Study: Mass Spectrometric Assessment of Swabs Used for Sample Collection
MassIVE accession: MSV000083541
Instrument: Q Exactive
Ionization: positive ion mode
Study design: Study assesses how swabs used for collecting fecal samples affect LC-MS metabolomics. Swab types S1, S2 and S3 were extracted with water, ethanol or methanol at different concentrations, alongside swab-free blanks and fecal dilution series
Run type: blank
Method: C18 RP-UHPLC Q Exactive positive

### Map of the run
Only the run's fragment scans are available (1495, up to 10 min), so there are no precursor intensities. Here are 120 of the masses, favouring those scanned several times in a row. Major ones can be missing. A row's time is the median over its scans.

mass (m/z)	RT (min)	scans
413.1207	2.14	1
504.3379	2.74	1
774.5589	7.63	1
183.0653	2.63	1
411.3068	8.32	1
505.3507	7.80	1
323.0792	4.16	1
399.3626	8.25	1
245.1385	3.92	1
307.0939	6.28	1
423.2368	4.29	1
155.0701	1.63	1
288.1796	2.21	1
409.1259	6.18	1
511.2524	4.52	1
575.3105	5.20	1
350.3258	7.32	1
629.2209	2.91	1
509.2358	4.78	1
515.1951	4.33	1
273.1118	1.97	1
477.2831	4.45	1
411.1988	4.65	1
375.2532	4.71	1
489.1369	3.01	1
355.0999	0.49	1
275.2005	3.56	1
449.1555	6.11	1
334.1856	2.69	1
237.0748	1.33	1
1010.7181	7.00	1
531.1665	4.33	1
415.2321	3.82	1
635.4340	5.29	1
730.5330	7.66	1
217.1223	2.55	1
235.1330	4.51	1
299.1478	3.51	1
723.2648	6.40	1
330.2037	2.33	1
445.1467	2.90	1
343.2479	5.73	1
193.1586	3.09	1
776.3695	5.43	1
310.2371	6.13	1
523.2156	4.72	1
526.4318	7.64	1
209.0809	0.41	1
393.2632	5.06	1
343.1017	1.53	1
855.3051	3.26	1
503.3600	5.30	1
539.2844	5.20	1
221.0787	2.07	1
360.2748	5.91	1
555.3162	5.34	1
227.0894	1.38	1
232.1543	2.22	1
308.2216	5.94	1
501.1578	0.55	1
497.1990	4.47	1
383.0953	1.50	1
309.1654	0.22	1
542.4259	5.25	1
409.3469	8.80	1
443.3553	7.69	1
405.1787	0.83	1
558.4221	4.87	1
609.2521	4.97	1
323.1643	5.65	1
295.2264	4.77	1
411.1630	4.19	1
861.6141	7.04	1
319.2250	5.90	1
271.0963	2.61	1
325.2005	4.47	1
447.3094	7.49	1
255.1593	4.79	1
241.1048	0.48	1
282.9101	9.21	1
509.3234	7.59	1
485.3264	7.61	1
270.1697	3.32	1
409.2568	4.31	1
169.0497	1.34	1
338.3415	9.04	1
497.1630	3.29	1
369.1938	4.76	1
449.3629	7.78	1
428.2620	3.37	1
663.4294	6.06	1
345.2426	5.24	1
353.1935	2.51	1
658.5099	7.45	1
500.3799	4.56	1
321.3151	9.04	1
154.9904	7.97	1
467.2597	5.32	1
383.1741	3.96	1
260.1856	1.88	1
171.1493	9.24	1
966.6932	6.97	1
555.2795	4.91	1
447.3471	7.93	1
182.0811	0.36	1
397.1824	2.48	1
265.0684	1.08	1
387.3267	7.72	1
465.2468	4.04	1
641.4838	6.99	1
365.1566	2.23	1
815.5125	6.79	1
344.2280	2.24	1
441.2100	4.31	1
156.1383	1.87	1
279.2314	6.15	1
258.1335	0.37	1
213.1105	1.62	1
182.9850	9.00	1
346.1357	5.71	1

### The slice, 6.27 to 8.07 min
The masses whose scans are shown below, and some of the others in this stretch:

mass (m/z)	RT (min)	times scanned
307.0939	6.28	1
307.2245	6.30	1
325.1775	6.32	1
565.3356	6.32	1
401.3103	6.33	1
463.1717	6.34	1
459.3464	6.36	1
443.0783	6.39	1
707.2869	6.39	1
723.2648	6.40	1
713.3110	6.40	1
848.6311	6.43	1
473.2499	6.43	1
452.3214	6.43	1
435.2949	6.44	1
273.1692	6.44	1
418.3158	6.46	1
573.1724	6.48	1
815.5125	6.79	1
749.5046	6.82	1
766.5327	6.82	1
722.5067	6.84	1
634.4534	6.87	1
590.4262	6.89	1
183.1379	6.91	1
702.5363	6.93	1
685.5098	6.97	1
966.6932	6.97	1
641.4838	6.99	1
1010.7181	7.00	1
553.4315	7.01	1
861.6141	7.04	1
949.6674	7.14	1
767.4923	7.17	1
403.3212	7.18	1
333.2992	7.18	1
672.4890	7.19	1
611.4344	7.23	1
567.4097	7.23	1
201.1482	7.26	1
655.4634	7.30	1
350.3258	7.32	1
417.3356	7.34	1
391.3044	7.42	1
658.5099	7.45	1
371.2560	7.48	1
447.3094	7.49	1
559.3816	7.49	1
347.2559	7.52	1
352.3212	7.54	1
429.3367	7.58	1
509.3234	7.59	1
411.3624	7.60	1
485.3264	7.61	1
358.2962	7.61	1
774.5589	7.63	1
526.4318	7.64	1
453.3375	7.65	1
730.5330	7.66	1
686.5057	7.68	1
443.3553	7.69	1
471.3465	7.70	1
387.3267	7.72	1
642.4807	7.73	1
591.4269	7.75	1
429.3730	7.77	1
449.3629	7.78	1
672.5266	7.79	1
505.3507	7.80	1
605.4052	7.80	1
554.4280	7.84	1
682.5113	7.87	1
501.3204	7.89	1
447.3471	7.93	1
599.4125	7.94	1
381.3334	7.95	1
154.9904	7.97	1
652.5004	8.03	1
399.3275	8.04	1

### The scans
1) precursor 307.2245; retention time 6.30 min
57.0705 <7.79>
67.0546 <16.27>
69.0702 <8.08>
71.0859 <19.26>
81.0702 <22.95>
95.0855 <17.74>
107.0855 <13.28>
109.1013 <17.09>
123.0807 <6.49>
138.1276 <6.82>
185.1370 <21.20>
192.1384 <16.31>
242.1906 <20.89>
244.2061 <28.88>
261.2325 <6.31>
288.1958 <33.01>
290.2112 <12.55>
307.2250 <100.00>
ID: Small ions: 109.1013 C8H13+, 107.0855 C8H11+, 95.0855 C7H11+, 81.0702 C6H9+, 71.0859 C5H11+, 69.0702 C5H9+, 67.0546 C5H7+, 57.0705 C4H9+. No formula scored well. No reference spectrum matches.

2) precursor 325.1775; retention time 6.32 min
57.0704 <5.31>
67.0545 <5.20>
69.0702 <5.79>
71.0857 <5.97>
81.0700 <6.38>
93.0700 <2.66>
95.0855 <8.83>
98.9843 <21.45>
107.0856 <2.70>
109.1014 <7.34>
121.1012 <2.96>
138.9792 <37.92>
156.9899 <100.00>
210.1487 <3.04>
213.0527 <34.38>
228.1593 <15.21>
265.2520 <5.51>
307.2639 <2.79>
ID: C14H30O6P+; most likely C14H29O6P as [M+H]+. No structure assigned.
Fragment ions:
57.0704 C4H9+
67.0545 C5H7+
69.0702 C5H9+
71.0857 C5H11+
81.0700 C6H9+
95.0855 C7H11+
98.9843 H4O4P+
109.1014 C8H13+
138.9792 C2H4O5P+
156.9899 C2H6O6P+
213.0527 C6H14O6P+

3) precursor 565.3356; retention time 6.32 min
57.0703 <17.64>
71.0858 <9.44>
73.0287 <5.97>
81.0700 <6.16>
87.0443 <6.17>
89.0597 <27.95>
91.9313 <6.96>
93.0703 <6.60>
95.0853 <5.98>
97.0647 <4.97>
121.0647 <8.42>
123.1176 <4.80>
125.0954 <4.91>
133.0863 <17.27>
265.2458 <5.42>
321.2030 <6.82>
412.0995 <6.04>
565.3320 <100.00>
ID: Small ions: 133.0863 C6H13O3+, 123.1176 C9H15+, 121.0647 C8H9O+, 97.0647 C6H9O+, 95.0853 C7H11+, 93.0703 C7H9+, 89.0597 C4H9O2+, 87.0443 C4H7O2+, 81.0700 C6H9+, 73.0287 C3H5O2+, 71.0858 C5H11+, 57.0703 C4H9+. Often a marker: 133.0863 (polyethylene glycol unit), 89.0597 (polyethylene glycol unit); isomers are possible. No formula scored well. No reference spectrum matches.

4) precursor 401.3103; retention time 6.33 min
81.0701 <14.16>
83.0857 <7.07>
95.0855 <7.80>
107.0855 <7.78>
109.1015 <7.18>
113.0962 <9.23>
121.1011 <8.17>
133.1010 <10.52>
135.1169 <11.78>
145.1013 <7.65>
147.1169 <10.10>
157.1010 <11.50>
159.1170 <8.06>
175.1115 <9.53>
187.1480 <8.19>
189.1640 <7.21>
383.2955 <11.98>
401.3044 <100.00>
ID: Small ions: 159.1170 C12H15+, 157.1010 C12H13+, 147.1169 C11H15+, 145.1013 C11H13+, 135.1169 C10H15+, 133.1010 C10H13+, 121.1011 C9H13+, 113.0962 C7H13O+, 109.1015 C8H13+, 107.0855 C8H11+, 95.0855 C7H11+, 83.0857 C6H11+, 81.0701 C6H9+. No formula scored well. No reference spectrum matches.

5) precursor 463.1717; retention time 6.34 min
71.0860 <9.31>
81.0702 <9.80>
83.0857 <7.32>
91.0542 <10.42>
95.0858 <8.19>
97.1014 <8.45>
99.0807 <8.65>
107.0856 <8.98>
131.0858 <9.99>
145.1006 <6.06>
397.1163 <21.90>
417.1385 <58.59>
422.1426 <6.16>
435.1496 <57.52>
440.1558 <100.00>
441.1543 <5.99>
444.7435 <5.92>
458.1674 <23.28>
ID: Small ions: 145.1006 C11H13+, 131.0858 C10H11+, 107.0856 C8H11+, 99.0807 C6H11O+, 97.1014 C7H13+, 95.0858 C7H11+, 91.0542 C7H7+, 83.0857 C6H11+, 81.0702 C6H9+, 71.0860 C5H11+. No formula scored well. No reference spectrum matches.

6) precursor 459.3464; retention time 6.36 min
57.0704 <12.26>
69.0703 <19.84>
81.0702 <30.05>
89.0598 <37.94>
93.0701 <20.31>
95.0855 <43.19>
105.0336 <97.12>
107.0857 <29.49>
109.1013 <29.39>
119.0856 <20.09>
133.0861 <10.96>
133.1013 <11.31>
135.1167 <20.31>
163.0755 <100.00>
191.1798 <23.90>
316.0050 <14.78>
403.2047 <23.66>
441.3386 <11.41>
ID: C29H47O4+; most likely C29H46O4 as [M+H]+. No structure assigned.
Fragment ions:
57.0704 C4H9+
69.0703 C5H9+
81.0702 C6H9+
93.0701 C7H9+
95.0855 C7H11+
105.0336 C7H5O+
107.0857 C8H11+
109.1013 C8H13+
119.0856 C9H11+
133.1013 C10H13+
135.1167 C10H15+
163.0755 C10H11O2+
191.1798 C14H23+
441.3386 C29H45O3+ (H2O lost)

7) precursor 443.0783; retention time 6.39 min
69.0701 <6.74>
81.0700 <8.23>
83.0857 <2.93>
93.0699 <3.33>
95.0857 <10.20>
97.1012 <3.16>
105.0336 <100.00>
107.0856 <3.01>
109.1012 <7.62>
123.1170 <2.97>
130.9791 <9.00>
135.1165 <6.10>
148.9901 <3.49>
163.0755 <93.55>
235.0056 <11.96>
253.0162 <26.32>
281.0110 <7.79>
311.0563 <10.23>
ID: Small ions: 135.1165 C10H15+, 109.1012 C8H13+, 95.0857 C7H11+, 81.0700 C6H9+, 69.0701 C5H9+. No formula scored well. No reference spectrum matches.

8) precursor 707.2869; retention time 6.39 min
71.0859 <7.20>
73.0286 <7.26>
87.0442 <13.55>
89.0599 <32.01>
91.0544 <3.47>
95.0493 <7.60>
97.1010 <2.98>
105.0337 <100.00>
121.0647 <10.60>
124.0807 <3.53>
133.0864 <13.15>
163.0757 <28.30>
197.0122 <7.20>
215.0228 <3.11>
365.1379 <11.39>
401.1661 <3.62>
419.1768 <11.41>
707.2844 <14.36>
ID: Small ions: 133.0864 C6H13O3+, 121.0647 C8H9O+, 95.0493 C6H7O+, 89.0599 C4H9O2+, 87.0442 C4H7O2+, 73.0286 C3H5O2+, 71.0859 C5H11+. Often a marker: 89.0599 (polyethylene glycol unit); isomers are possible. No formula scored well. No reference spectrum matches.

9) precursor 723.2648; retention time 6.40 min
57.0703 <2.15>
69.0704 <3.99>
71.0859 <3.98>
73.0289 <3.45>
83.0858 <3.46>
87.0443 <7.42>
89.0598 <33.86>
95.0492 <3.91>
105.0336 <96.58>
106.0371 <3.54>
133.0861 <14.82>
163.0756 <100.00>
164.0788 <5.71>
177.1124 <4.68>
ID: Small ions: 133.0861 C6H13O3+, 89.0598 C4H9O2+, 87.0443 C4H7O2+. Often a marker: 89.0598 (polyethylene glycol unit); isomers are possible. No formula scored well. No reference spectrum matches.

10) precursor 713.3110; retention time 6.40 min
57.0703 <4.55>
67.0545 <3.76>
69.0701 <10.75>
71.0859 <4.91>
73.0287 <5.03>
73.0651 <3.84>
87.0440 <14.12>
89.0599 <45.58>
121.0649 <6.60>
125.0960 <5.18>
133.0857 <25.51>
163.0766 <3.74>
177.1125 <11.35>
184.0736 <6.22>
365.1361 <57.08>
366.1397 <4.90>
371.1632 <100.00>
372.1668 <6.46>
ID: Small ions: 125.0960 C8H13O+, 121.0649 C8H9O+, 89.0599 C4H9O2+, 87.0440 C4H7O2+, 73.0287 C3H5O2+, 69.0701 C5H9+. Often a marker: 89.0599 (polyethylene glycol unit); isomers are possible. No formula scored well. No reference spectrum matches.

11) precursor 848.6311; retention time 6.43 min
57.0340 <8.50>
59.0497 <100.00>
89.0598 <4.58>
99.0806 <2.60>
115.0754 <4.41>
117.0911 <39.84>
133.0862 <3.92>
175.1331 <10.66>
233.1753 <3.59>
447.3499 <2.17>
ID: Likely CC(O)COC(C)COC(C)COC(C)COC(C)COC(C)COC(C)COC(C)COC(C)COC(C)COC(C)COC(C)COC(C)COC(C)CO (C42H86O15, [M+NH4]+). Class: Organooxygen compounds.
Fragment ions:
57.0340 C3H5O+
59.0497 C3H7O+
89.0598 C4H9O2+
115.0754 C6H11O2+
117.0911 C6H13O2+
175.1331 C9H19O3+
Possible structures for C42H86O15 [M+NH4]+ (probability):
CC(O)COC(C)COC(C)COC(C)COC(C)COC(C)COC(C)COC(C)COC(C)COC(C)COC(C)COC(C)COC(C)COC(C)CO 0.78
none of these 0.22

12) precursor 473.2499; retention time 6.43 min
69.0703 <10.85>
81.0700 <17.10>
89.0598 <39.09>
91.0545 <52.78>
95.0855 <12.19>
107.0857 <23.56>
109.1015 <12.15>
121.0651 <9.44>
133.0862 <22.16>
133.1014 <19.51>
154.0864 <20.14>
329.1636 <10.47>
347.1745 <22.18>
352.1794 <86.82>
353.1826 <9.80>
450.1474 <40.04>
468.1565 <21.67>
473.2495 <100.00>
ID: Tentatively Bis[2-(2-butoxyethoxy)ethyl] hexandioate, CCCCOCCOCCOC(=O)CCCCC(=O)OCCOCCOCCCC or a related isomer (C22H42O8, [M+K]+). This ion alone may not settle the call.
Fragment ions:
69.0703 C5H9+
81.0700 C6H9+
89.0598 C4H9O2+
91.0545 C7H7+
95.0855 C7H11+
107.0857 C8H11+
109.1015 C8H13+
121.0651 C8H9O+
133.0862 C6H13O3+
133.1014 C10H13+
352.1794 C21H29KO2+•
473.2495 precursor

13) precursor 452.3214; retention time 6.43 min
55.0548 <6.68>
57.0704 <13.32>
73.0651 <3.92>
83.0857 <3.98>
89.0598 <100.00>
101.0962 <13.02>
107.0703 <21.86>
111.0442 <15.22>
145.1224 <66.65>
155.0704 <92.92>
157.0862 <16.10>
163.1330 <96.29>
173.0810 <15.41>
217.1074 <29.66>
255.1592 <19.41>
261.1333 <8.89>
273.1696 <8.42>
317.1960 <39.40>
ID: Elutes with scan 12, and the two masses fit one molecule, C22H42O8, as [M+K]+ there and [M+NH4]+ here. Likely Bis[2-(2-butoxyethoxy)ethyl] hexandioate, CCCCOCCOCCOC(=O)CCCCC(=O)OCCOCCOCCCC (C22H42O8, [M+NH4]+).
Fragment ions:
55.0548 C4H7+
57.0704 C4H9+
89.0598 C4H9O2+
101.0962 C6H13O+
107.0703 C4H11O3+
111.0442 C6H7O2+
145.1224 C8H17O2+
155.0704 C8H11O3+
157.0862 C8H13O3+
163.1330 C8H19O3+
173.0810 C8H13O4+
217.1074 C10H17O5+
Possible structures for C22H42O8 [M+NH4]+ (probability):
Bis[2-(2-butoxyethoxy)ethyl] hexandioate, CCCCOCCOCCOC(=O)CCCCC(=O)OCCOCCOCCCC 0.71
bis[2-(2-butoxyethoxy)ethyl] 2-propylpropanedioate, CCCCOCCOCCOC(=O)C(CCC)C(=O)OCCOCCOCCCC 0.03
none of these 0.26

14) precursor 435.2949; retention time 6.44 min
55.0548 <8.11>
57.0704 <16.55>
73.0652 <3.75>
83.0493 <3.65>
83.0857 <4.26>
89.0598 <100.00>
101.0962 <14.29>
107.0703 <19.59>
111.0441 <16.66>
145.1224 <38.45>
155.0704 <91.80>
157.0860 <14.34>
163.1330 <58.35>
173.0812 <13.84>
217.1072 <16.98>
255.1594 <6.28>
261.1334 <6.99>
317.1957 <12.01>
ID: Appears at about the same time as scan 13, and together they fit one molecule, C22H42O8, as [M+NH4]+ there and [M+H]+ here. [M+H]+ of Bis[2-(2-butoxyethoxy)ethyl] hexandioate (C22H42O8); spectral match. CCCCOCCOCCOC(=O)CCCCC(=O)OCCOCCOCCCC Regioisomers cannot be ruled out by MS2.
Fragment ions:
55.0548 C4H7+
57.0704 C4H9+
73.0652 C4H9O+
83.0493 C5H7O+
83.0857 C6H11+
89.0598 C4H9O2+
101.0962 C6H13O+
107.0703 C4H11O3+
111.0441 C6H7O2+
145.1224 C8H17O2+
155.0704 C8H11O3+
157.0860 C8H13O3+
163.1330 C8H19O3+
173.0812 C8H13O4+
217.1072 C10H17O5+
261.1334 C12H21O6+
317.1957 C16H29O6+

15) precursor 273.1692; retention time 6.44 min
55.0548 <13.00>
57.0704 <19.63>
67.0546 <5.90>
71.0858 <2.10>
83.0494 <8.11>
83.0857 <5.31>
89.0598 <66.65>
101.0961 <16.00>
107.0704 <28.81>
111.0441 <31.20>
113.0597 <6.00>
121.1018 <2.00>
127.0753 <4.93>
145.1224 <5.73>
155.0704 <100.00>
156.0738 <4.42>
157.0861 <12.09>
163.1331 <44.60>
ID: Best ion formula, uncertain: C14H25O5+.
Fragment ions:
55.0548 C4H7+
57.0704 C4H9+
67.0546 C5H7+
83.0494 C5H7O+
83.0857 C6H11+
89.0598 C4H9O2+
101.0961 C6H13O+
107.0704 C4H11O3+
111.0441 C6H7O2+
113.0597 C6H9O2+
127.0753 C7H11O2+
145.1224 C8H17O2+
155.0704 C8H11O3+
157.0861 C8H13O3+
163.1331 C8H19O3+
Possible structures for C14H26O6 [M+H-H2O]+ (probability):
6-[2-(2-butoxyethoxy)ethoxy]-6-oxohexanoic acid, CCCCOCCOCCOC(=O)CCCCC(=O)O 0.14
none of these 0.86

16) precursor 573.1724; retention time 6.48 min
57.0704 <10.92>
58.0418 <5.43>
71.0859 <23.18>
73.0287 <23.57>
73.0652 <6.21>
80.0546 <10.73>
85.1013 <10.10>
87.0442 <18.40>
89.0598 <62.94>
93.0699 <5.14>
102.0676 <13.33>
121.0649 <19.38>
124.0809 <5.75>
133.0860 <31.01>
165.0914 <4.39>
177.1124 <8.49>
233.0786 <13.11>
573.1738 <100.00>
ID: C30H30NaO10+; most likely C30H30O10 as [M+Na]+. No structure assigned. This ion alone may not settle the call.
Fragment ions:
57.0704 C4H9+
71.0859 C5H11+
73.0287 C3H5O2+
73.0652 C4H9O+
85.1013 C6H13+
87.0442 C4H7O2+
89.0598 C4H9O2+
93.0699 C7H9+
121.0649 C8H9O+
133.0860 C6H13O3+
165.0914 C10H13O2+
177.1124 C8H17O4+
233.0786 C11H14NaO4+
573.1738 precursor

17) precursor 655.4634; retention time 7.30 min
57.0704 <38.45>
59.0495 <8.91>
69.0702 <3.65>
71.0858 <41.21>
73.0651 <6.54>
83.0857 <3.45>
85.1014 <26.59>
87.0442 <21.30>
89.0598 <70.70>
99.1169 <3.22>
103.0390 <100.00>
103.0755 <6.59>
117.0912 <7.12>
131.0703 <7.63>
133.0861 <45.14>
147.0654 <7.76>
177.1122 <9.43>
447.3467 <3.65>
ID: C33H67O12+; most likely C33H66O12 as [M+H]+. No structure assigned. Class: Carboxylic acids and derivatives.
Fragment ions:
57.0704 C4H9+
59.0495 C3H7O+
71.0858 C5H11+
73.0651 C4H9O+
85.1014 C6H13+
87.0442 C4H7O2+
89.0598 C4H9O2+
103.0390 C4H7O3+
103.0755 C5H11O2+
117.0912 C6H13O2+
131.0703 C6H11O3+
133.0861 C6H13O3+
147.0654 C6H11O4+
177.1122 C8H17O4+
Possible structures for C33H66O12 [M+H]+ (probability):
CCCCCCCCCCCCCOCCOCCOCCOCCOCCOCCOCCOCCOCCOCC(=O)O 0.18
none of these 0.82

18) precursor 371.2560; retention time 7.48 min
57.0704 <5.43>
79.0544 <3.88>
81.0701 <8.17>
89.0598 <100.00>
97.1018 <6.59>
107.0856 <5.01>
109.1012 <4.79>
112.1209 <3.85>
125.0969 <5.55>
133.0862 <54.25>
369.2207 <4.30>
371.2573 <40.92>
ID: Small ions: 133.0862 C6H13O3+, 107.0856 C8H11+, 97.1018 C7H13+, 89.0598 C4H9O2+, 81.0701 C6H9+, 57.0704 C4H9+. Often a marker: 133.0862 (polyethylene glycol unit), 89.0598 (polyethylene glycol unit); isomers are possible. No formula scored well. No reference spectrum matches.

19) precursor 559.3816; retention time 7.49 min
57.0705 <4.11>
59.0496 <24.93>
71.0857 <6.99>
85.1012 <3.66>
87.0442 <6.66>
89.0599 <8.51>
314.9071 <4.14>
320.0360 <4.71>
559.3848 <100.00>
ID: Small ions: 89.0599 C4H9O2+, 87.0442 C4H7O2+, 85.1012 C6H13+, 71.0857 C5H11+, 59.0496 C3H7O+, 57.0705 C4H9+. Often a marker: 89.0599 (polyethylene glycol unit); isomers are possible. Tentative formulas, best first: C28H56NaO9+ 0.31. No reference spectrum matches.

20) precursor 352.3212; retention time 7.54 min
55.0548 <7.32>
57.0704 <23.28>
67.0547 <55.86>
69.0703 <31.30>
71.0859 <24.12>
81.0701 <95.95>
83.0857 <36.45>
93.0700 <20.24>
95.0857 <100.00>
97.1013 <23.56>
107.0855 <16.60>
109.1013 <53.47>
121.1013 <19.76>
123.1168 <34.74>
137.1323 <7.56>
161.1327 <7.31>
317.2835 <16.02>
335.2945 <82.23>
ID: Composition C22H42NO2+; not identified further.
Fragment ions:
55.0548 C4H7+
57.0704 C4H9+
67.0547 C5H7+
69.0703 C5H9+
71.0859 C5H11+
81.0701 C6H9+
83.0857 C6H11+
93.0700 C7H9+
95.0857 C7H11+
97.1013 C7H13+
107.0855 C8H11+
109.1013 C8H13+
121.1013 C9H13+
123.1168 C9H15+
137.1323 C10H17+
161.1327 C12H17+
317.2835 C22H37O+ (H2O + NH3 lost)
335.2945 C22H39O2+ (NH3 lost)

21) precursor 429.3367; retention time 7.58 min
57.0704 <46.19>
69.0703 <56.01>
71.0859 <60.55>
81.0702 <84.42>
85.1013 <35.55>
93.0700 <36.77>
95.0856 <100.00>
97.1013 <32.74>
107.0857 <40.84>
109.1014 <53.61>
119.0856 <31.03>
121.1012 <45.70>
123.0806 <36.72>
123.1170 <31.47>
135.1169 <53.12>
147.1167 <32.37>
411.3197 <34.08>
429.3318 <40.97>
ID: Composition C28H45O3+; not identified further.
Fragment ions:
57.0704 C4H9+
69.0703 C5H9+
71.0859 C5H11+
81.0702 C6H9+
85.1013 C6H13+
93.0700 C7H9+
95.0856 C7H11+
97.1013 C7H13+
107.0857 C8H11+
109.1014 C8H13+
119.0856 C9H11+
121.1012 C9H13+
123.0806 C8H11O+
123.1170 C9H15+
135.1169 C10H15+
147.1167 C11H15+
429.3318 precursor
Possible structures for C28H44O3 [M+H]+ (probability):
Ergosterol peroxide, CC(C)C(C)C=CC(C)C1CCC2C1(C)CCC1C23C=CC2(CC(O)CCC12C)OO3 0.33
none of these 0.67

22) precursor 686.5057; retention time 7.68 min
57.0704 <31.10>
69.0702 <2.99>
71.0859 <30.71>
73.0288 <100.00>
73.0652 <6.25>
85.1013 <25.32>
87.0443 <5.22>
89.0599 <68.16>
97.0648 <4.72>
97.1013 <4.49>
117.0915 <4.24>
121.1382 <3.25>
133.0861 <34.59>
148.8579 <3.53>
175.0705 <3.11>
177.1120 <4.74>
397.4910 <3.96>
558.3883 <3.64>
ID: C34H72NO12+; most likely C34H68O12 as [M+NH4]+. No structure assigned.
Fragment ions:
57.0704 C4H9+
71.0859 C5H11+
73.0288 C3H5O2+
73.0652 C4H9O+
85.1013 C6H13+
87.0443 C4H7O2+
89.0599 C4H9O2+
97.0648 C6H9O+
97.1013 C7H13+
117.0915 C6H13O2+
133.0861 C6H13O3+
177.1120 C8H17O4+
Possible structures for C34H68O12 [M+NH4]+ (probability):
CCCCCCCCCCCCCOCCOCCOCCOCCOCCOCCOCCOCCOCCOCCC(=O)O 0.17
CCCCCCCCCCCCCOCCOCCOCCOCCOCCOCCOCCOCCOCCOCCOC=O (in silico) 0.12
none of these 0.71

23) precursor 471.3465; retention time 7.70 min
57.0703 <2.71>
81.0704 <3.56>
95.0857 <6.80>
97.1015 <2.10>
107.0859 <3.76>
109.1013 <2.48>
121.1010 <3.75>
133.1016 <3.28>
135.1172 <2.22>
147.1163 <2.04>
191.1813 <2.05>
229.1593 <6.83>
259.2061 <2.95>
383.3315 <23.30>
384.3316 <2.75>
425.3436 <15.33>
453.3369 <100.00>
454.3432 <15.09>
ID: Best ion formula, uncertain: C30H47O4+. This ion alone may not settle the call.
Fragment ions:
95.0857 C7H11+
229.1593 C16H21O+
383.3315 C27H43O+ (C3H4O3 lost)
425.3436 C29H45O2+ (CH2O2 lost)
453.3369 C30H45O3+ (H2O lost)

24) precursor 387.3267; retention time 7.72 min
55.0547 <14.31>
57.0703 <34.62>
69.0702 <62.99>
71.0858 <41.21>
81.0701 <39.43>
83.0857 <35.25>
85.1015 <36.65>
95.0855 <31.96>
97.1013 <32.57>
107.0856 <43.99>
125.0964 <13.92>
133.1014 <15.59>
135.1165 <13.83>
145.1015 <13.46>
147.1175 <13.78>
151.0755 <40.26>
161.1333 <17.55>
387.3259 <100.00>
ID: Best ion formula, uncertain: C26H43O2+.
Fragment ions:
55.0547 C4H7+
57.0703 C4H9+
69.0702 C5H9+
71.0858 C5H11+
81.0701 C6H9+
83.0857 C6H11+
85.1015 C6H13+
95.0855 C7H11+
97.1013 C7H13+
107.0856 C8H11+
125.0964 C8H13O+
133.1014 C10H13+
135.1165 C10H15+
145.1015 C11H13+
147.1175 C11H15+
151.0755 C9H11O2+
161.1333 C12H17+
387.3259 precursor

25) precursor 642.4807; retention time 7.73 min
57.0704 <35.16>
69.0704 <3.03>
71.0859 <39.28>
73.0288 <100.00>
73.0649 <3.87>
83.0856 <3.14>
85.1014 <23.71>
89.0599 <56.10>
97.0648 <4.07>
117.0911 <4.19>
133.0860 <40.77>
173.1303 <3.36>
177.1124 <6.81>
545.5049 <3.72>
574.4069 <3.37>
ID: C32H68NO11+; most likely C32H64O11 as [M+NH4]+. No structure assigned.
Fragment ions:
57.0704 C4H9+
71.0859 C5H11+
73.0288 C3H5O2+
85.1014 C6H13+
89.0599 C4H9O2+
97.0648 C6H9O+
117.0911 C6H13O2+
133.0860 C6H13O3+
177.1124 C8H17O4+
Possible structures for C32H64O11 [M+NH4]+ (probability):
CCCCCCCCCCCCCOCCOCCOCCOCCOCCOCCOCCOCCOCCOC=O (in silico) 0.15
CCCCCCCCCCCCCOCCOCCOCCOCCOCCOCCOCCOCCOCCC(=O)O 0.05
none of these 0.80

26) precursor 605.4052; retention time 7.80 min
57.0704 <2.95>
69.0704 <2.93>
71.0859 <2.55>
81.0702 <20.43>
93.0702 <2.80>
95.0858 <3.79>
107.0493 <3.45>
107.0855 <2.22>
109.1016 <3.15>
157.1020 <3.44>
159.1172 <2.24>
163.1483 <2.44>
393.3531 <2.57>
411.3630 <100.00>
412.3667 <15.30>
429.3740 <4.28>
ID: C35H57O8+; most likely C35H56O8 as [M+H]+. No structure assigned. Class: Steroids and steroid derivatives.
Fragment ions:
81.0702 C6H9+
411.3630 C29H47O+
429.3740 C29H49O2+
Possible structures for C35H56O8 [M+H]+ (probability):
CCC(CCC(C)C1CCC2C3C(=O)C=C4CC(OC5OC(C(=O)O)C(O)C(O)C5O)CCC4(C)C3CCC12C)C(C)C (in silico) 0.15
none of these 0.85

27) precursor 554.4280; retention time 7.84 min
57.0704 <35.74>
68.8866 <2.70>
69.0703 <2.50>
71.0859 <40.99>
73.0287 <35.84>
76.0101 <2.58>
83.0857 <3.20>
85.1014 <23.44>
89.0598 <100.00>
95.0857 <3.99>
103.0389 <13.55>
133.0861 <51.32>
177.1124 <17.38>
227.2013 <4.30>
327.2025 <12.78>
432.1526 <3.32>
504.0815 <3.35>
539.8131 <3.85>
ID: C28H60NO9+; most likely C28H56O9 as [M+NH4]+. No structure assigned.
Fragment ions:
57.0704 C4H9+
71.0859 C5H11+
73.0287 C3H5O2+
85.1014 C6H13+
89.0598 C4H9O2+
103.0389 C4H7O3+
133.0861 C6H13O3+
177.1124 C8H17O4+
227.2013 C14H27O2+
327.2025 C14H31O8+
Possible structures for C28H56O9 [M+NH4]+ (probability):
CCCCCCCCCCCCCC(=O)OCCOCCOCCOCCOCCOCCOCCO 0.25
none of these 0.75

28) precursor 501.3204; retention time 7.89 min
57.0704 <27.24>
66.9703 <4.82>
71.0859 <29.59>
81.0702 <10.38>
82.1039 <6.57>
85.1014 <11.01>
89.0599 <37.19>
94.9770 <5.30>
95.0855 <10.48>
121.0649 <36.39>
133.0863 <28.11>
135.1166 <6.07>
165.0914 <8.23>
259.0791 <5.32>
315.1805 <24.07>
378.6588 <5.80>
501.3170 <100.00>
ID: The ion is best explained as C30H45O6+.
Fragment ions:
57.0704 C4H9+
71.0859 C5H11+
81.0702 C6H9+
85.1014 C6H13+
95.0855 C7H11+
121.0649 C8H9O+
135.1166 C10H15+
165.0914 C10H13O2+
315.1805 C16H27O6+
501.3170 precursor

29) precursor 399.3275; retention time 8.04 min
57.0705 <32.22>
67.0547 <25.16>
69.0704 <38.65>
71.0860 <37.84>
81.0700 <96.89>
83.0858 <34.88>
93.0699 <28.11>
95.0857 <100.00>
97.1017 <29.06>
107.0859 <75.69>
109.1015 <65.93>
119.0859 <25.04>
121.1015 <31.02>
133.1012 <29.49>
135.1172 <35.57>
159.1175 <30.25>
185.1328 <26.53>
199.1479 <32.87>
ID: Composition C27H43O2+; not identified further.
Fragment ions:
57.0705 C4H9+
67.0547 C5H7+
69.0704 C5H9+
71.0860 C5H11+
81.0700 C6H9+
83.0858 C6H11+
93.0699 C7H9+
95.0857 C7H11+
97.1017 C7H13+
107.0859 C8H11+
109.1015 C8H13+
119.0859 C9H11+
121.1015 C9H13+
133.1012 C10H13+
135.1172 C10H15+
159.1175 C12H15+
185.1328 C14H17+
199.1479 C15H19+

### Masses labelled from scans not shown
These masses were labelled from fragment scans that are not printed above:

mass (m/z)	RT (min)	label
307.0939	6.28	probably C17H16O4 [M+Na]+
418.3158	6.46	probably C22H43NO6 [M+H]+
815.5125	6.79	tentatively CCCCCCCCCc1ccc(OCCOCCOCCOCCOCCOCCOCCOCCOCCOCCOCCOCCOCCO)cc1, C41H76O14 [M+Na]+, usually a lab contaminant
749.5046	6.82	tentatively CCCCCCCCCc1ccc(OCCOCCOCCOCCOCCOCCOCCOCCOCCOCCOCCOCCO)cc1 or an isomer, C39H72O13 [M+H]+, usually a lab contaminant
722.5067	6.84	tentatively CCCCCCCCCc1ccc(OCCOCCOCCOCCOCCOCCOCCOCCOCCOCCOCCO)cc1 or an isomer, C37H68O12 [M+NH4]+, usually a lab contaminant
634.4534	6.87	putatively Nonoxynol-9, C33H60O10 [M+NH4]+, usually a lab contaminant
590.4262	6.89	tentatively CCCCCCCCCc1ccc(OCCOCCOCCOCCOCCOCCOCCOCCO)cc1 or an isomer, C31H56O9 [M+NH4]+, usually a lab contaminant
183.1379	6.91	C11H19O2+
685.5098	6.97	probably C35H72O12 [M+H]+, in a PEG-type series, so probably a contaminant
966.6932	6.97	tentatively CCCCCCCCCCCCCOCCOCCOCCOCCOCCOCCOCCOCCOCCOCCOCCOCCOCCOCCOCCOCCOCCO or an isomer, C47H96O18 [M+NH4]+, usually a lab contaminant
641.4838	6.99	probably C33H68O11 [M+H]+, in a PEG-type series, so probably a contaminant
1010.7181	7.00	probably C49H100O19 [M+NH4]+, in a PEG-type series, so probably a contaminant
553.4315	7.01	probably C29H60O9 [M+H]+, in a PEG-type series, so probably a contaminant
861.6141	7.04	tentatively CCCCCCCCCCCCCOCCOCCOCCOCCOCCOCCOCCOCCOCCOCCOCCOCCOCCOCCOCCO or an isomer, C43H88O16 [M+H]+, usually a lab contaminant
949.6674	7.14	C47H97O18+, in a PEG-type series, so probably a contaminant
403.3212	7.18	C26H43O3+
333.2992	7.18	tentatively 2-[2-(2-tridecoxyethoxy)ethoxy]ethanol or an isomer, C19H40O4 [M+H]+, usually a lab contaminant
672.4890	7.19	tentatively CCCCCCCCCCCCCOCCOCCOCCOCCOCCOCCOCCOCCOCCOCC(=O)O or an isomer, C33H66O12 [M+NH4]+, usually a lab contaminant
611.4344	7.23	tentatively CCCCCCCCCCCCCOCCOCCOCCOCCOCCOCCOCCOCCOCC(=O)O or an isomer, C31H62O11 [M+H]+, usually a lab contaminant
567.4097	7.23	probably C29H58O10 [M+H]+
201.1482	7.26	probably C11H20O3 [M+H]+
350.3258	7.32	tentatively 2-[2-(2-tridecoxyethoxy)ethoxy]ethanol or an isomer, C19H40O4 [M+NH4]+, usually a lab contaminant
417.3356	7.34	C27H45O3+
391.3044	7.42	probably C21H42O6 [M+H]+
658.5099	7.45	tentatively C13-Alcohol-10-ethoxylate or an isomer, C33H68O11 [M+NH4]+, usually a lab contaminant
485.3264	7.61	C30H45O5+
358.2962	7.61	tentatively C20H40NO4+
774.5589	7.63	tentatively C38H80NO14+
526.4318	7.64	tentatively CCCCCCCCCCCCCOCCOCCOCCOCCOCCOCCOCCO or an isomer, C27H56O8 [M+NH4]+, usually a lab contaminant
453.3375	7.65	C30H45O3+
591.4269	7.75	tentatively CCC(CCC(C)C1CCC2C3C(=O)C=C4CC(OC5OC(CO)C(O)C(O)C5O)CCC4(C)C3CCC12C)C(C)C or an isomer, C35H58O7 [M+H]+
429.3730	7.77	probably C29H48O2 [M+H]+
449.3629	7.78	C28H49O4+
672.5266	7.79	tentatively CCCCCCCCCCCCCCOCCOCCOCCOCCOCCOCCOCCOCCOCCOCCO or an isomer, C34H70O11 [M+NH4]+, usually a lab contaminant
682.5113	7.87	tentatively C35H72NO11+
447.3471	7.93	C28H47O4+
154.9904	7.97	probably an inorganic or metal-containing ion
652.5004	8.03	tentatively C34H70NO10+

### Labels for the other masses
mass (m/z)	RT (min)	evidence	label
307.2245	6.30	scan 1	not assigned
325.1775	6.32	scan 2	probably C14H29O6P [M+H]+
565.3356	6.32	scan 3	not assigned
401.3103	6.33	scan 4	not assigned
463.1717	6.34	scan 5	not assigned
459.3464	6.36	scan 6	probably C29H46O4 [M+H]+
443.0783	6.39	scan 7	not assigned
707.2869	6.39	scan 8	not assigned
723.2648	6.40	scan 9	not assigned
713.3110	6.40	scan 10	not assigned
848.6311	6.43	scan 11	likely CC(O)COC(C)COC(C)COC(C)COC(C)COC(C)COC(C)COC(C)COC(C)COC(C)COC(C)COC(C)COC(C)COC(C)CO, C42H86O15 [M+NH4]+, usually a lab contaminant
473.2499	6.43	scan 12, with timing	probably [M+K]+ of the molecule that gives 435.2949 (putatively Bis[2-(2-butoxyethoxy)ethyl] hexandioate), usually a lab contaminant
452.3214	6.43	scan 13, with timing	probably [M+NH4]+ of the molecule that gives 435.2949 (putatively Bis[2-(2-butoxyethoxy)ethyl] hexandioate), usually a lab contaminant
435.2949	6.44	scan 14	putatively Bis[2-(2-butoxyethoxy)ethyl] hexandioate, C22H42O8 [M+H]+, usually a lab contaminant
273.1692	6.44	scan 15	tentatively C14H25O5+
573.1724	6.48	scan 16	probably C30H30O10 [M+Na]+
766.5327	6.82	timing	probably [M+NH4]+ of the molecule that gives 749.5046 (C39H72O13), usually a lab contaminant
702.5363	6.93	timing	probably [M+NH4]+ of the molecule that gives 685.5098 (C35H72O12), in a PEG-type series, so probably a contaminant
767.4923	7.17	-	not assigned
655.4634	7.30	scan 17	probably C33H66O12 [M+H]+
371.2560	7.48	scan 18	not assigned
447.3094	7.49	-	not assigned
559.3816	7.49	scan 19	not assigned
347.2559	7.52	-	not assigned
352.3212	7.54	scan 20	C22H42NO2+
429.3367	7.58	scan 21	C28H45O3+
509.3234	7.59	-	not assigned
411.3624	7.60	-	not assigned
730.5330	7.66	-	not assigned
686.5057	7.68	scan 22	probably C34H68O12 [M+NH4]+
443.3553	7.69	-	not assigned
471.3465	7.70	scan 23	tentatively C30H47O4+
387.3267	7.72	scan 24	tentatively C26H43O2+
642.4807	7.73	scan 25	probably C32H64O11 [M+NH4]+
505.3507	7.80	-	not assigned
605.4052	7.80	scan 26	probably C35H56O8 [M+H]+
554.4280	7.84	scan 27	probably C28H56O9 [M+NH4]+
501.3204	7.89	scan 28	C30H45O6+
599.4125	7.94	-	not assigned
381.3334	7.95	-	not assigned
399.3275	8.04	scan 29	C27H43O2+

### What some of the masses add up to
- At 6.44 min, 3 masses probably come from one molecule, putatively Bis[2-(2-butoxyethoxy)ethyl] hexandioate (C22H42O8), usually a lab contaminant: 435.2949 [M+H]+, 452.3214 [M+NH4]+ and 473.2499 [M+K]+.
- At 6.82 min, 2 masses probably come from one molecule, tentatively CCCCCCCCCc1ccc(OCCOCCOCCOCCOCCOCCOCCOCCOCCOCCOCCOCCO)cc1 or an isomer (C39H72O13), usually a lab contaminant: 749.5046 [M+H]+ and 766.5327 [M+NH4]+.
- At 6.97 min, 2 masses probably come from one molecule, C35H72O12, in a PEG-type series, so probably a contaminant: 685.5098 [M+H]+ and 702.5363 [M+NH4]+.